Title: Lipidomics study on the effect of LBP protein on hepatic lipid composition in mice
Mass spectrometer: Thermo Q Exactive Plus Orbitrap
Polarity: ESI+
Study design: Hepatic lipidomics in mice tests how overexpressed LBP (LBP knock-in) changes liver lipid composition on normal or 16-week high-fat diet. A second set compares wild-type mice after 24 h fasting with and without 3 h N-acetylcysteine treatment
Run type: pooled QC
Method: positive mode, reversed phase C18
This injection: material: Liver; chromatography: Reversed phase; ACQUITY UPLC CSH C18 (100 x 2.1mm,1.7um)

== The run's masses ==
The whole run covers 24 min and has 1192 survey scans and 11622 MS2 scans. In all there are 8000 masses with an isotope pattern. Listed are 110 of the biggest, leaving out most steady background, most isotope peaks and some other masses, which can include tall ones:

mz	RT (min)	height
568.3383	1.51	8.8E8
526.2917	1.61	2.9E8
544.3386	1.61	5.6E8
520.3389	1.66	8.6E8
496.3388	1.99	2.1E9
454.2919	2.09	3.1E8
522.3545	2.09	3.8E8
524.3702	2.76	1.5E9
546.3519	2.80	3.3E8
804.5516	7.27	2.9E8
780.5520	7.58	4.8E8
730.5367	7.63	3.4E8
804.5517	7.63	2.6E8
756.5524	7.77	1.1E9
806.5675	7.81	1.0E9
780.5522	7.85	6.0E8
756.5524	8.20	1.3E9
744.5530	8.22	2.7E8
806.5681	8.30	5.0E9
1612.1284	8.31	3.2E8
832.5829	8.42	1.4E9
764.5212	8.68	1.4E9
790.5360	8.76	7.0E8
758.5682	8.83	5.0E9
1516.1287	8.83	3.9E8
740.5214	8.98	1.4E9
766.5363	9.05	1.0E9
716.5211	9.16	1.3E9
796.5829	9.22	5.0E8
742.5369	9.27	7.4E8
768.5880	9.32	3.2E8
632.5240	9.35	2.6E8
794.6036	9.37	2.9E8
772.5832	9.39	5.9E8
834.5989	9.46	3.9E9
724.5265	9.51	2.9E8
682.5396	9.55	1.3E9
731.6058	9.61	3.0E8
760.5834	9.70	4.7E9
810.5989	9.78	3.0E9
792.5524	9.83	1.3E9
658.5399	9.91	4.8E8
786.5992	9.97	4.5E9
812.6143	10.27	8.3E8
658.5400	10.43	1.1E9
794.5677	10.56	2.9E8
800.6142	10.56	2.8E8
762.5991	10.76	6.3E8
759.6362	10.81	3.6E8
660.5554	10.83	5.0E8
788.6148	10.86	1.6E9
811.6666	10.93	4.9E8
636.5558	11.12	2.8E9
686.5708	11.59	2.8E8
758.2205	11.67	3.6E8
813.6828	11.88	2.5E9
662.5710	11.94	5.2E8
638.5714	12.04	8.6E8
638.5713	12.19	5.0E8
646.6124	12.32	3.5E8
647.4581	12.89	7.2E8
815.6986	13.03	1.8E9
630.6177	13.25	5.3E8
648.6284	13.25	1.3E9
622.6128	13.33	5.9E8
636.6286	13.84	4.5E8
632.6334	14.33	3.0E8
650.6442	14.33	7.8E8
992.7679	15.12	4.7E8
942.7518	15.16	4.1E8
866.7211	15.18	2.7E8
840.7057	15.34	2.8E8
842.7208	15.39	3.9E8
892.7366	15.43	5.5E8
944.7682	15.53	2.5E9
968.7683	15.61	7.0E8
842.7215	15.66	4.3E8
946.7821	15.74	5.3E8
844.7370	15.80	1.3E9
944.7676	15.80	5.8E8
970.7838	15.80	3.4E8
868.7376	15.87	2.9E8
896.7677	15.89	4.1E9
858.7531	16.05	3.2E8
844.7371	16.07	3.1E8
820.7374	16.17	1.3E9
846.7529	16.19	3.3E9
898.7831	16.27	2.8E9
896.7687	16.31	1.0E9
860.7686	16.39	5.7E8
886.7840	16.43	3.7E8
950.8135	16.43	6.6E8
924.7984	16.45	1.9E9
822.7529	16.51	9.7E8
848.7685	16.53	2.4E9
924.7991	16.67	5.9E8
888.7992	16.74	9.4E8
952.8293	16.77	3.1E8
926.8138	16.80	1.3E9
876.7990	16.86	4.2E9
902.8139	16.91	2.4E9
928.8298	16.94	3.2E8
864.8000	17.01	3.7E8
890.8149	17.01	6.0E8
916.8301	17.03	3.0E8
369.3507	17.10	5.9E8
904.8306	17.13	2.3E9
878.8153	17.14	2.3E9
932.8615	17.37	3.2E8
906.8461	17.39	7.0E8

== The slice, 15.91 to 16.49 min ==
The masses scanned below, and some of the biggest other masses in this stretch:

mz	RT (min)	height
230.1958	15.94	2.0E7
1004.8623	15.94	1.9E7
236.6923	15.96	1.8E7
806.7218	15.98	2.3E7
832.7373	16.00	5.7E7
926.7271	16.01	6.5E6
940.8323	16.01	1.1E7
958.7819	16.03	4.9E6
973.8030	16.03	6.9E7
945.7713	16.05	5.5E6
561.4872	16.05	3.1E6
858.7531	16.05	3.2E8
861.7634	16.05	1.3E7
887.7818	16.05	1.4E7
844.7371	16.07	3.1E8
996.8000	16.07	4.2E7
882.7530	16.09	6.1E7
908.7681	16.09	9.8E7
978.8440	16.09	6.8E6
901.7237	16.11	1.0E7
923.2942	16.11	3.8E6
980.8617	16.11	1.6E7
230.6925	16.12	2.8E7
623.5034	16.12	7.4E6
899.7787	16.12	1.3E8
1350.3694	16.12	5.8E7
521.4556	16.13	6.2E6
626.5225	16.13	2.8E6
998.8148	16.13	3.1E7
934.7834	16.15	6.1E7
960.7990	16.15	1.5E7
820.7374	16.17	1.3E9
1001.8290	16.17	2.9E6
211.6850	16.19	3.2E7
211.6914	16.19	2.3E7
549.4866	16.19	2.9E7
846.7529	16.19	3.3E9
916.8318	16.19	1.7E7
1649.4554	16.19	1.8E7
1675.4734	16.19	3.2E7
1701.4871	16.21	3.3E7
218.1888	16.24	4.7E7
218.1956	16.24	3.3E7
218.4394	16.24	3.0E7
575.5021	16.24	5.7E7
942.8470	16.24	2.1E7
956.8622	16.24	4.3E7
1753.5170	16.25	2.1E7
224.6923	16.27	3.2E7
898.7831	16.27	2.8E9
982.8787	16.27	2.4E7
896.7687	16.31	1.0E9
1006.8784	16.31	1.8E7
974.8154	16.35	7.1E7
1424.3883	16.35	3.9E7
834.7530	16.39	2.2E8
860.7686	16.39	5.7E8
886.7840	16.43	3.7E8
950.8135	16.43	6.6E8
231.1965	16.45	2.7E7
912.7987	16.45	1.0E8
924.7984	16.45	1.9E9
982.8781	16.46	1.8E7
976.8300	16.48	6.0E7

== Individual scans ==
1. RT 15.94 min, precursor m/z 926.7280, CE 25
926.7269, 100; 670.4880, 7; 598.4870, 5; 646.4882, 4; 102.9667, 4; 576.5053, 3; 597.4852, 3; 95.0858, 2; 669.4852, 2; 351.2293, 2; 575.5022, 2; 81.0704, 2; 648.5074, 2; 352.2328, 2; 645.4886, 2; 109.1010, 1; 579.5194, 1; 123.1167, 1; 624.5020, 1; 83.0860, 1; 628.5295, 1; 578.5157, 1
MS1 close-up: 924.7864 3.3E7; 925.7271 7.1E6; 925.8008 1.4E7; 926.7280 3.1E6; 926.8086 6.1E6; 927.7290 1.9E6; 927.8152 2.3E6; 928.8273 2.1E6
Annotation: Ion formula probably C59H98NaO6+. The selected precursor is its M+1 isotope peak. The spectrum may be mixed.

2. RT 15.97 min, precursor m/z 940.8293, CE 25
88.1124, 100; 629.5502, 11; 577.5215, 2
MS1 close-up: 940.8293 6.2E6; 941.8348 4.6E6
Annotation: Ion formula probably C60H110NO6+. (p = 0.74).
Annotated peaks: 629.5502 C41H73O4+

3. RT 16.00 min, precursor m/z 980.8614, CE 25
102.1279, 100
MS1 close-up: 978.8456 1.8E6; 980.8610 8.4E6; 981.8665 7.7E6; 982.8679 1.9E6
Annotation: Ion formula probably C63H114NO6+. A better scan would help confirm this. (p = 0.77)

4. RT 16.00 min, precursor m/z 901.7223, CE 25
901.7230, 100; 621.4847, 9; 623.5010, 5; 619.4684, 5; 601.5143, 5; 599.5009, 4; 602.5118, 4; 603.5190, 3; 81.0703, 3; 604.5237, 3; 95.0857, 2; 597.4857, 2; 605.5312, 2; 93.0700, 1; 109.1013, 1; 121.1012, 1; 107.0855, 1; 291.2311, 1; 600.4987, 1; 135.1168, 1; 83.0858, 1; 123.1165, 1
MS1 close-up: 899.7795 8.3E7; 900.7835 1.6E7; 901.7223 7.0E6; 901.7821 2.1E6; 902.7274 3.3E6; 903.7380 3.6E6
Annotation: Ion C57H98NaO6+, likely [M+Na]+ of C57H98O6; structure open. (p = 0.96).
Annotated peaks: 901.7230 precursor | 623.5010 C39H68NaO4+ | 621.4847 C39H66NaO4+ | 619.4684 C39H64NaO4+ | 605.5312 C42H69O2+ | 604.5237 C42H68O2+• | 599.5009 C37H68NaO4+ | 597.4857 C37H66NaO4+ | 135.1168 C10H15+ | 123.1165 C9H15+ | 121.1012 C9H13+ | 109.1013 C8H13+ | 107.0855 C8H11+ | 95.0857 C7H11+ | 93.0700 C7H9+ | 83.0858 C6H11+ | 81.0703 C6H9+

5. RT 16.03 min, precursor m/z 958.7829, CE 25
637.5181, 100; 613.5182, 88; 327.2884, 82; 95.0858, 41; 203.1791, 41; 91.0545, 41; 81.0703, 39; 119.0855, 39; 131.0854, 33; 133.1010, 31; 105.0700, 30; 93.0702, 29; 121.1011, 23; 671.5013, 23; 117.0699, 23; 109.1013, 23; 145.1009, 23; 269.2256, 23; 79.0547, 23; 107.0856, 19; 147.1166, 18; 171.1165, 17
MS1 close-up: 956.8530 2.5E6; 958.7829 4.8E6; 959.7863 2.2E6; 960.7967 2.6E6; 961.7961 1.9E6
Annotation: Lipid: TG 59:10 (C62H100O6, [M+NH4]+).
Annotated peaks: 637.5181 C42H69O4+ | 613.5182 C40H69O4+ | 269.2256 C20H29+ | 203.1791 C15H23+ | 171.1165 C13H15+ | 147.1166 C11H15+ | 145.1009 C11H13+ | 133.1010 C10H13+ | 131.0854 C10H11+ | 121.1011 C9H13+ | 119.0855 C9H11+ | 117.0699 C9H9+ | 109.1013 C8H13+ | 107.0856 C8H11+ | 105.0700 C8H9+ | 95.0858 C7H11+ | 93.0702 C7H9+ | 91.0545 C7H7+ | 81.0703 C6H9+ | 79.0547 C6H7+

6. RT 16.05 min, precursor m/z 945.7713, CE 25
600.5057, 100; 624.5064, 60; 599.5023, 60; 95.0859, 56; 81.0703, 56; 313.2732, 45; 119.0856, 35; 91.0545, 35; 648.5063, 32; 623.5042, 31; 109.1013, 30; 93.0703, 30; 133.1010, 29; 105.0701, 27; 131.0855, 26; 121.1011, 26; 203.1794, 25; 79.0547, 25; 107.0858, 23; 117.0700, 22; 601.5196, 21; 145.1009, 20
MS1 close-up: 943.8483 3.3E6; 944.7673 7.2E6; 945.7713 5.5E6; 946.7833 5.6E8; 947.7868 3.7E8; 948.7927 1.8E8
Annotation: Ion formula C61H102NO6+; adduct and structure open. The selected precursor is its M+1 isotope peak. (p = 0.97)

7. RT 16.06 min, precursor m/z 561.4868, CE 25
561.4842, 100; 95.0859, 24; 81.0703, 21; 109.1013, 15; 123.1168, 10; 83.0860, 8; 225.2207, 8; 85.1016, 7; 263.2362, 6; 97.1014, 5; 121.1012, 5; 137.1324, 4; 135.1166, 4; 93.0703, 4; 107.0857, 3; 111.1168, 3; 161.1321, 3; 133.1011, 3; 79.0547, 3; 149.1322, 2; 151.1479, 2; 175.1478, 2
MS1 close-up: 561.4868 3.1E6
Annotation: [2M+H]+ of FA 18:2, C18H32O2; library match, given at the level the spectrum supports.
Annotated peaks: 561.4842 precursor | 175.1478 C13H19+ | 161.1321 C12H17+ | 151.1479 C11H19+ | 149.1322 C11H17+ | 137.1324 C10H17+ | 135.1166 C10H15+ | 133.1011 C10H13+ | 123.1168 C9H15+ | 121.1012 C9H13+ | 111.1168 C8H15+ | 109.1013 C8H13+ | 107.0857 C8H11+ | 97.1014 C7H13+ | 95.0859 C7H11+ | 93.0703 C7H9+ | 85.1016 C6H13+ | 83.0860 C6H11+ | 81.0703 C6H9+ | 79.0547 C6H7+

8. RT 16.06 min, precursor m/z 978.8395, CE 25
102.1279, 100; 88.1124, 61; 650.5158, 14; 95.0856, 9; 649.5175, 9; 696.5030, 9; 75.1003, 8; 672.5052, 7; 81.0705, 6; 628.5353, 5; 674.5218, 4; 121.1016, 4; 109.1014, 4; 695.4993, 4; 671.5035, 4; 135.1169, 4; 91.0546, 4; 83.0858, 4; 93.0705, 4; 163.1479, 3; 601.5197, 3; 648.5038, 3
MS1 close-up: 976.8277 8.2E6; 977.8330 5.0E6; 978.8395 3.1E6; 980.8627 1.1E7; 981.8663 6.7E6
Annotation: Ion formula probably C63H110NO6+. The selected precursor is its M+2 isotope peak. (p = 0.53)

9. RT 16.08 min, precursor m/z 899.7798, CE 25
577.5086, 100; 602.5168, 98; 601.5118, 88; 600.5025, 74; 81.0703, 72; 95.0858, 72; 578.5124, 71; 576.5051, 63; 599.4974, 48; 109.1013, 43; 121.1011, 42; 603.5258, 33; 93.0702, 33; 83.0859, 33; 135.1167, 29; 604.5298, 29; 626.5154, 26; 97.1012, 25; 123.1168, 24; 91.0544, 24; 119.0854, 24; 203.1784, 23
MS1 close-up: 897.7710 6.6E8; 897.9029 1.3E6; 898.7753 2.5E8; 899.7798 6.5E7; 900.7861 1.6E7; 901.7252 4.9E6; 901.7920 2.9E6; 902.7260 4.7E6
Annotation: Ion formula C56H103N2O6+; adduct and structure open. This ion alone may not settle the call. (p = 0.96).
Annotated peaks: 626.5154 C40H68NO4+ | 604.5298 C38H70NO4+ | 603.5258 C38H69NO4+• | 602.5168 C38H68NO4+ | 600.5025 C38H66NO4+ | 577.5086 C36H67NO4+• | 135.1167 C10H15+ | 123.1168 C9H15+ | 121.1011 C9H13+ | 119.0854 C9H11+ | 109.1013 C8H13+ | 97.1012 C7H13+ | 95.0858 C7H11+ | 93.0702 C7H9+ | 91.0544 C7H7+ | 83.0859 C6H11+ | 81.0703 C6H9+

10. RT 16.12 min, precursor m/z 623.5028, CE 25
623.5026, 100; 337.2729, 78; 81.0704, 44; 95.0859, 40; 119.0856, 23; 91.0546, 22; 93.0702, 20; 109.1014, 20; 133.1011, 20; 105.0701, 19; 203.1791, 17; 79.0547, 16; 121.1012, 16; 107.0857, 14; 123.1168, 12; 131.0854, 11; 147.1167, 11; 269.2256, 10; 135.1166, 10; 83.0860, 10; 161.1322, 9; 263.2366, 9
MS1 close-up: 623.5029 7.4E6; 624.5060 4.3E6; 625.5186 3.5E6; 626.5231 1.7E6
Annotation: Ion C41H67O4+, likely [M+H-H2O]+ of C41H68O5; structure open. (p = 0.92).
Annotated peaks: 623.5026 precursor | 337.2729 C21H37O3+ | 263.2366 C18H31O+ | 203.1791 C15H23+ | 161.1322 C12H17+ | 147.1167 C11H15+ | 135.1166 C10H15+ | 133.1011 C10H13+ | 131.0854 C10H11+ | 123.1168 C9H15+ | 121.1012 C9H13+ | 119.0856 C9H11+ | 109.1014 C8H13+ | 107.0857 C8H11+ | 105.0701 C8H9+ | 95.0859 C7H11+ | 93.0702 C7H9+ | 91.0546 C7H7+ | 83.0860 C6H11+ | 81.0704 C6H9+ | 79.0547 C6H7+

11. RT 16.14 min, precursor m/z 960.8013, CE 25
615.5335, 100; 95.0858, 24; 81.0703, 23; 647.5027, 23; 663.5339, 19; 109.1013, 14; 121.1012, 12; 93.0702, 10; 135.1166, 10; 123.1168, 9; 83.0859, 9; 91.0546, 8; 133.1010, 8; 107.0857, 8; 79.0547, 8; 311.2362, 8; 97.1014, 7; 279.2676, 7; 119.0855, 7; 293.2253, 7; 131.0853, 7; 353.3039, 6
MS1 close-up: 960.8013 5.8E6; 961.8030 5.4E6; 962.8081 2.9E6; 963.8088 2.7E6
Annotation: [M+NH4]+ of TG 59:9, C62H102O6 (rule-based lipid annotation).
Annotated peaks: 663.5339 C44H71O4+ | 647.5027 C43H67O4+ | 615.5335 C40H71O4+ | 311.2362 C22H31O+ | 279.2676 C19H35O+ | 135.1166 C10H15+ | 133.1010 C10H13+ | 131.0853 C10H11+ | 123.1168 C9H15+ | 121.1012 C9H13+ | 119.0855 C9H11+ | 109.1013 C8H13+ | 107.0857 C8H11+ | 97.1014 C7H13+ | 95.0858 C7H11+ | 93.0702 C7H9+ | 91.0546 C7H7+ | 83.0859 C6H11+ | 81.0703 C6H9+ | 79.0547 C6H7+

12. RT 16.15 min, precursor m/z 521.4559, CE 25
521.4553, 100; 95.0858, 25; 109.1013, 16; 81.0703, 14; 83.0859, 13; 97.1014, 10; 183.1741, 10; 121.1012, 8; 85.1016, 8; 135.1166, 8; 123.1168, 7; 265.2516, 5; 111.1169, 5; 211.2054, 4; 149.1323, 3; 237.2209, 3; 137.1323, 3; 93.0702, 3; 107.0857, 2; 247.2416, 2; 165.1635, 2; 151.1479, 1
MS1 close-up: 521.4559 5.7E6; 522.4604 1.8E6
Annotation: Ion formula C33H61O4+; adduct and structure open. (p = 1.00).
Annotated peaks: 521.4553 precursor | 247.2416 C18H31+ | 237.2209 C16H29O+ | 211.2054 C14H27O+ | 183.1741 C12H23O+ | 165.1635 C12H21+ | 151.1479 C11H19+ | 149.1323 C11H17+ | 137.1323 C10H17+ | 135.1166 C10H15+ | 123.1168 C9H15+ | 121.1012 C9H13+ | 111.1169 C8H15+ | 109.1013 C8H13+ | 107.0857 C8H11+ | 97.1014 C7H13+ | 95.0858 C7H11+ | 93.0702 C7H9+ | 85.1016 C6H13+ | 83.0859 C6H11+ | 81.0703 C6H9+

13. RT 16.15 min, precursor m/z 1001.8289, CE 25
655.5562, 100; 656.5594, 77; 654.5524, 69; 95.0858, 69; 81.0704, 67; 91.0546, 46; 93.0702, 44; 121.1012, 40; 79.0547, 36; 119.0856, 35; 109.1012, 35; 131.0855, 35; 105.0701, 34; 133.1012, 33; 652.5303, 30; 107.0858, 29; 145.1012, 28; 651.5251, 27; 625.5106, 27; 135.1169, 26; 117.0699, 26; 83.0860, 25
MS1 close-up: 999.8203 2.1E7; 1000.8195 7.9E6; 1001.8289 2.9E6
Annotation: Ion formula probably C65H110NO6+. The selected precursor is its M+1 isotope peak. (p = 0.78)

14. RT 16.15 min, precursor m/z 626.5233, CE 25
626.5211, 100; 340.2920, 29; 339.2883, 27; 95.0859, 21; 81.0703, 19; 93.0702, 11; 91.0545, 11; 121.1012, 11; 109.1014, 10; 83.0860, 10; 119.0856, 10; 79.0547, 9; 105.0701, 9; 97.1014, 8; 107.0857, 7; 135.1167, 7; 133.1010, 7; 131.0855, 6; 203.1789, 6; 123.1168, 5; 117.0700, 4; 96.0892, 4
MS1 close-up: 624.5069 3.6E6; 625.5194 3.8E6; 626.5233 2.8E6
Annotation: Fragments with one fitting formula: 135.1167 C10H15+, 133.1010 C10H13+, 131.0855 C10H11+, 123.1168 C9H15+, 121.1012 C9H13+, 119.0856 C9H11+, 117.0700 C9H9+, 109.1014 C8H13+, 107.0857 C8H11+, 105.0701 C8H9+, 97.1014 C7H13+, 95.0859 C7H11+, 93.0702 C7H9+, 91.0545 C7H7+, 83.0860 C6H11+, 81.0703 C6H9+, 79.0547 C6H7+. Possible markers: 91.0545 (benzyl or tropylium).

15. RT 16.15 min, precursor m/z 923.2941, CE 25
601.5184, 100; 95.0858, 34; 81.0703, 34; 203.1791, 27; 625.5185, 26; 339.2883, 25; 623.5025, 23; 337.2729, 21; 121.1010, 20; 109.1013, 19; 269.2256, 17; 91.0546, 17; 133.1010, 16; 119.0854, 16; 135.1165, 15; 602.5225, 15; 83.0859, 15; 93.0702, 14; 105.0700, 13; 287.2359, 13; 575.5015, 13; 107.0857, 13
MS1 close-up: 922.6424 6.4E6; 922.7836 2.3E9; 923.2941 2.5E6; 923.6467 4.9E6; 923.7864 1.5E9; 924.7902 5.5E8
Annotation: Fragments with one fitting formula: 135.1165 C10H15+, 133.1010 C10H13+, 121.1010 C9H13+, 119.0854 C9H11+, 109.1013 C8H13+, 107.0857 C8H11+, 105.0700 C8H9+, 95.0858 C7H11+, 93.0702 C7H9+, 91.0546 C7H7+, 83.0859 C6H11+, 81.0703 C6H9+. Possible markers: 91.0546 (benzyl or tropylium). The spectrum may be mixed.

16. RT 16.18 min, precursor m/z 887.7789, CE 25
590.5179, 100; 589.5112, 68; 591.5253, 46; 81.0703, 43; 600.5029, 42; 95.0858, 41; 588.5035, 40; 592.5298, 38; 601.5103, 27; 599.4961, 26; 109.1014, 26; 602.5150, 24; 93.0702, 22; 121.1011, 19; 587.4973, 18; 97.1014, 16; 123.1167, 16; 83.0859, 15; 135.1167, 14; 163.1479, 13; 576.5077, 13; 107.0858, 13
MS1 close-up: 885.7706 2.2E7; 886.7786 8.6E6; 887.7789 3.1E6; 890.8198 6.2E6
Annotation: Ion formula C55H103N2O6+; adduct and structure open. This ion alone may not settle the call. (p = 0.98).
Annotated peaks: 602.5150 C38H68NO4+ | 601.5103 C38H67NO4+• | 592.5298 C37H70NO4+ | 591.5253 C37H69NO4+• | 590.5179 C37H68NO4+ | 163.1479 C12H19+ | 135.1167 C10H15+ | 123.1167 C9H15+ | 121.1011 C9H13+ | 109.1014 C8H13+ | 107.0858 C8H11+ | 97.1014 C7H13+ | 95.0858 C7H11+ | 93.0702 C7H9+ | 83.0859 C6H11+ | 81.0703 C6H9+

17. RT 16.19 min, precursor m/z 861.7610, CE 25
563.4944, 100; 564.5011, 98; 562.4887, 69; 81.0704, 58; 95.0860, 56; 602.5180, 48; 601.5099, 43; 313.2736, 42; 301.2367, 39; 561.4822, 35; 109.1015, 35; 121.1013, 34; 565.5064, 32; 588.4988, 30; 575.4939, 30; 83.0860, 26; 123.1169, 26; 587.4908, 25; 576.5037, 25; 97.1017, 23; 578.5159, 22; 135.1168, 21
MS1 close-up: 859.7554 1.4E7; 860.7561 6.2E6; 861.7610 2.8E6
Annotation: Ion formula probably C53H101N2O6+. This ion alone may not settle the call. (p = 0.82).
Annotated peaks: 602.5180 C38H68NO4+ | 601.5099 C38H67NO4+• | 588.4988 C37H66NO4+ | 587.4908 C37H65NO4+• | 578.5159 C36H68NO4+ | 575.4939 C36H65NO4+• | 564.5011 C35H66NO4+ | 563.4944 C35H65NO4+• | 561.4822 C31H65N2O6+ | 313.2736 C19H37O3+ | 301.2367 C17H33O4+ | 135.1168 C10H15+ | 123.1169 C9H15+ | 121.1013 C9H13+ | 109.1015 C8H13+ | 97.1017 C7H13+ | 95.0860 C7H11+ | 83.0860 C6H11+ | 81.0704 C6H9+

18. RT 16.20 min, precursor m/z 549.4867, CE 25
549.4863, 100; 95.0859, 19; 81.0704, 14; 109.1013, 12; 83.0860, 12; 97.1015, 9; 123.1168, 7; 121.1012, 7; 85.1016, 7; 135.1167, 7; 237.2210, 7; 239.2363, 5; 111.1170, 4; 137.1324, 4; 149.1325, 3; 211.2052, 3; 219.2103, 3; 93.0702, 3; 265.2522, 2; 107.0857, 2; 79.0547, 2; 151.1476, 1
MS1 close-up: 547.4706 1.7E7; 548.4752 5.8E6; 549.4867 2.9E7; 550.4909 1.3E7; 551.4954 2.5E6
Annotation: Ion formula C35H65O4+; adduct and structure open. (p = 1.00).
Annotated peaks: 549.4863 precursor | 265.2522 C18H33O+ | 237.2210 C16H29O+ | 219.2103 C16H27+ | 211.2052 C14H27O+ | 151.1476 C11H19+ | 149.1325 C11H17+ | 137.1324 C10H17+ | 135.1167 C10H15+ | 123.1168 C9H15+ | 121.1012 C9H13+ | 111.1170 C8H15+ | 109.1013 C8H13+ | 107.0857 C8H11+ | 97.1015 C7H13+ | 95.0859 C7H11+ | 93.0702 C7H9+ | 85.1016 C6H13+ | 83.0860 C6H11+ | 81.0704 C6H9+ | 79.0547 C6H7+

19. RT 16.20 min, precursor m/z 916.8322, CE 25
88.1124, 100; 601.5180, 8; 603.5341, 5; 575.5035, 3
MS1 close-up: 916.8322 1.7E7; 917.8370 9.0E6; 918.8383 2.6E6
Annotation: Ion formula C58H110NO6+; adduct and structure open. (p = 0.99).
Annotated peaks: 603.5341 C39H71O4+ | 601.5180 C39H69O4+

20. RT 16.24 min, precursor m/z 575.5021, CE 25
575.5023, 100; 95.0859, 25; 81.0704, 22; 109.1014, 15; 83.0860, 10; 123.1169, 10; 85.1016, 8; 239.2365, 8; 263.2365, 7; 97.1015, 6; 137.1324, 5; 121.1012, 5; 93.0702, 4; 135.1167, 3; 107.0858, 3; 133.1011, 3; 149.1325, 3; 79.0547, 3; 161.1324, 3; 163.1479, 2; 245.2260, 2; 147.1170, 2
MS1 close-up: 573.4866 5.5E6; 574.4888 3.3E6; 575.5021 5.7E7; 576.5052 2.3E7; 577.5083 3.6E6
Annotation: Ion formula C37H67O4+; adduct and structure open. (p = 1.00). Class: Glycerolipids.
Annotated peaks: 575.5023 precursor | 263.2365 C18H31O+ | 245.2260 C18H29+ | 239.2365 C16H31O+ | 163.1479 C12H19+ | 161.1324 C12H17+ | 149.1325 C11H17+ | 147.1170 C11H15+ | 137.1324 C10H17+ | 135.1167 C10H15+ | 133.1011 C10H13+ | 123.1169 C9H15+ | 121.1012 C9H13+ | 109.1014 C8H13+ | 107.0858 C8H11+ | 97.1015 C7H13+ | 95.0859 C7H11+ | 93.0702 C7H9+ | 85.1016 C6H13+ | 83.0860 C6H11+ | 81.0704 C6H9+ | 79.0547 C6H7+

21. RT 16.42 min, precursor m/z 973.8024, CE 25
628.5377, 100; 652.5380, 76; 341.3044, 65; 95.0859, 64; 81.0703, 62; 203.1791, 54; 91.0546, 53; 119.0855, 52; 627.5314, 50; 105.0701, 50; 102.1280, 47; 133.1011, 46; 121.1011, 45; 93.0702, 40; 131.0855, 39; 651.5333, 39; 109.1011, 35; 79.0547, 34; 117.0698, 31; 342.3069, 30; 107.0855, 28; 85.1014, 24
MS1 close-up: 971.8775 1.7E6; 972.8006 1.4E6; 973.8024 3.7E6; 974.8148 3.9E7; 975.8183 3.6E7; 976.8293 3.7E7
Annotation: Ion formula C63H106NO6+; adduct and structure open. The selected precursor is its M+1 isotope peak. (p = 0.98)

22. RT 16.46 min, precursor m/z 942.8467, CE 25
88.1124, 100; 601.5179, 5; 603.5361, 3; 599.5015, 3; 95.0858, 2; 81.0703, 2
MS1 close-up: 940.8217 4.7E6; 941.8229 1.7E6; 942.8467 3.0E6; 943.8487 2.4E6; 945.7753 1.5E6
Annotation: Ion formula probably C60H112NO6+. A better scan would help confirm this. (p = 0.81).
Annotated peaks: 601.5179 C39H69O4+

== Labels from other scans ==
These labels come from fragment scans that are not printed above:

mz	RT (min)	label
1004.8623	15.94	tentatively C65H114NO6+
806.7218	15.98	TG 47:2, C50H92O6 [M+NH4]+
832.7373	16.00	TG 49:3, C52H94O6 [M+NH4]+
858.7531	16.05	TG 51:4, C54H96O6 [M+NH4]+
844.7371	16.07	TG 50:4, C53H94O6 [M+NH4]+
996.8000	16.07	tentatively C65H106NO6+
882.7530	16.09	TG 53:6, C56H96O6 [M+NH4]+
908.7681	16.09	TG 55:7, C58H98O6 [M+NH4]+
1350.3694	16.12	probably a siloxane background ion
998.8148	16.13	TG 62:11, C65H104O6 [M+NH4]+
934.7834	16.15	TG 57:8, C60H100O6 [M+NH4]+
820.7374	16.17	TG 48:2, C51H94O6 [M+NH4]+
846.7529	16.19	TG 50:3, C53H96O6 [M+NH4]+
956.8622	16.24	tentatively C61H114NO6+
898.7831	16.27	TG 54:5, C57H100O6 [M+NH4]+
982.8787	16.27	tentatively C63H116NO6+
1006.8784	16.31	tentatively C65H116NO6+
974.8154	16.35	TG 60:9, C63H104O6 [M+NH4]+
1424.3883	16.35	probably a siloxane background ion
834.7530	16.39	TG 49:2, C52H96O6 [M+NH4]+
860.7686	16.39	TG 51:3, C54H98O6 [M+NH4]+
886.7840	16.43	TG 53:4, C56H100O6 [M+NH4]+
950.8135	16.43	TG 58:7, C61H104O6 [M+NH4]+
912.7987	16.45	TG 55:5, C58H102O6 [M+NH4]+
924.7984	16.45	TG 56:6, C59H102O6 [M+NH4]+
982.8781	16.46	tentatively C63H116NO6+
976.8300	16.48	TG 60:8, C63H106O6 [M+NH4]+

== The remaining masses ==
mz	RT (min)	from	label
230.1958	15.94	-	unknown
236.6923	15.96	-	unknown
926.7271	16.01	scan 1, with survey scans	probably an isotope peak of 925.7261
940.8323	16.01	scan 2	tentatively C60H110NO6+
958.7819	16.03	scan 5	TG 59:10, C62H100O6 [M+NH4]+
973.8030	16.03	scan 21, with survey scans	probably an isotope peak of 972.7993
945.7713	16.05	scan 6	perhaps an isotope peak of C61H102NO6+
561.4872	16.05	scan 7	putatively FA 18:2, C18H32O2 [2M+H]+
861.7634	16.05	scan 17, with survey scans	probably an isotope peak of 858.7531, and not the ion that its scan alone suggests
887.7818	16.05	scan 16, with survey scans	probably an isotope peak of 884.7682, and not the ion that its scan alone suggests
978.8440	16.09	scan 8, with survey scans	probably an isotope peak of 977.8328
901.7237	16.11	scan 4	probably C57H98O6 [M+Na]+
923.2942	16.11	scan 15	unknown
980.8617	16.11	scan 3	tentatively C63H114NO6+
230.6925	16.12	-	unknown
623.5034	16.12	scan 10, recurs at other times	probably C41H68O5 [M+H-H2O]+ (perhaps background, or a peak's tail)
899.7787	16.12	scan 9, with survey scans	probably an isotope peak of 896.7684, and not the ion that its scan alone suggests
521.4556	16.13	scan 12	C33H61O4+
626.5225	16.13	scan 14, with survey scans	probably an isotope peak of 625.5187
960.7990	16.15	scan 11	TG 59:9, C62H102O6 [M+NH4]+
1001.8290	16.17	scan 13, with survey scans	probably an isotope peak of 998.8148
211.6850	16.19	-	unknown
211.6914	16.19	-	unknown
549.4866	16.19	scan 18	C35H65O4+
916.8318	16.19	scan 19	C58H110NO6+
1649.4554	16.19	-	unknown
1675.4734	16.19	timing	probably [2M+NH4]+ of the molecule that gives 846.7529 (TG 50:3)
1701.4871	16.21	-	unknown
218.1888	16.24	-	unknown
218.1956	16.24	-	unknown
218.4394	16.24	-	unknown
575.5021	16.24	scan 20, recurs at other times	C37H67O4+ (perhaps background, or a peak's tail)
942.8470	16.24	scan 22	tentatively C60H112NO6+
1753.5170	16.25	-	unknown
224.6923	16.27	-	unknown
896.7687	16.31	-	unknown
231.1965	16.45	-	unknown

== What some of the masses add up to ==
- At 16.19 min, 2 masses probably come from one molecule, TG 50:3 (C53H96O6): 846.7529 [M+NH4]+ and 1675.4734 [2M+NH4]+.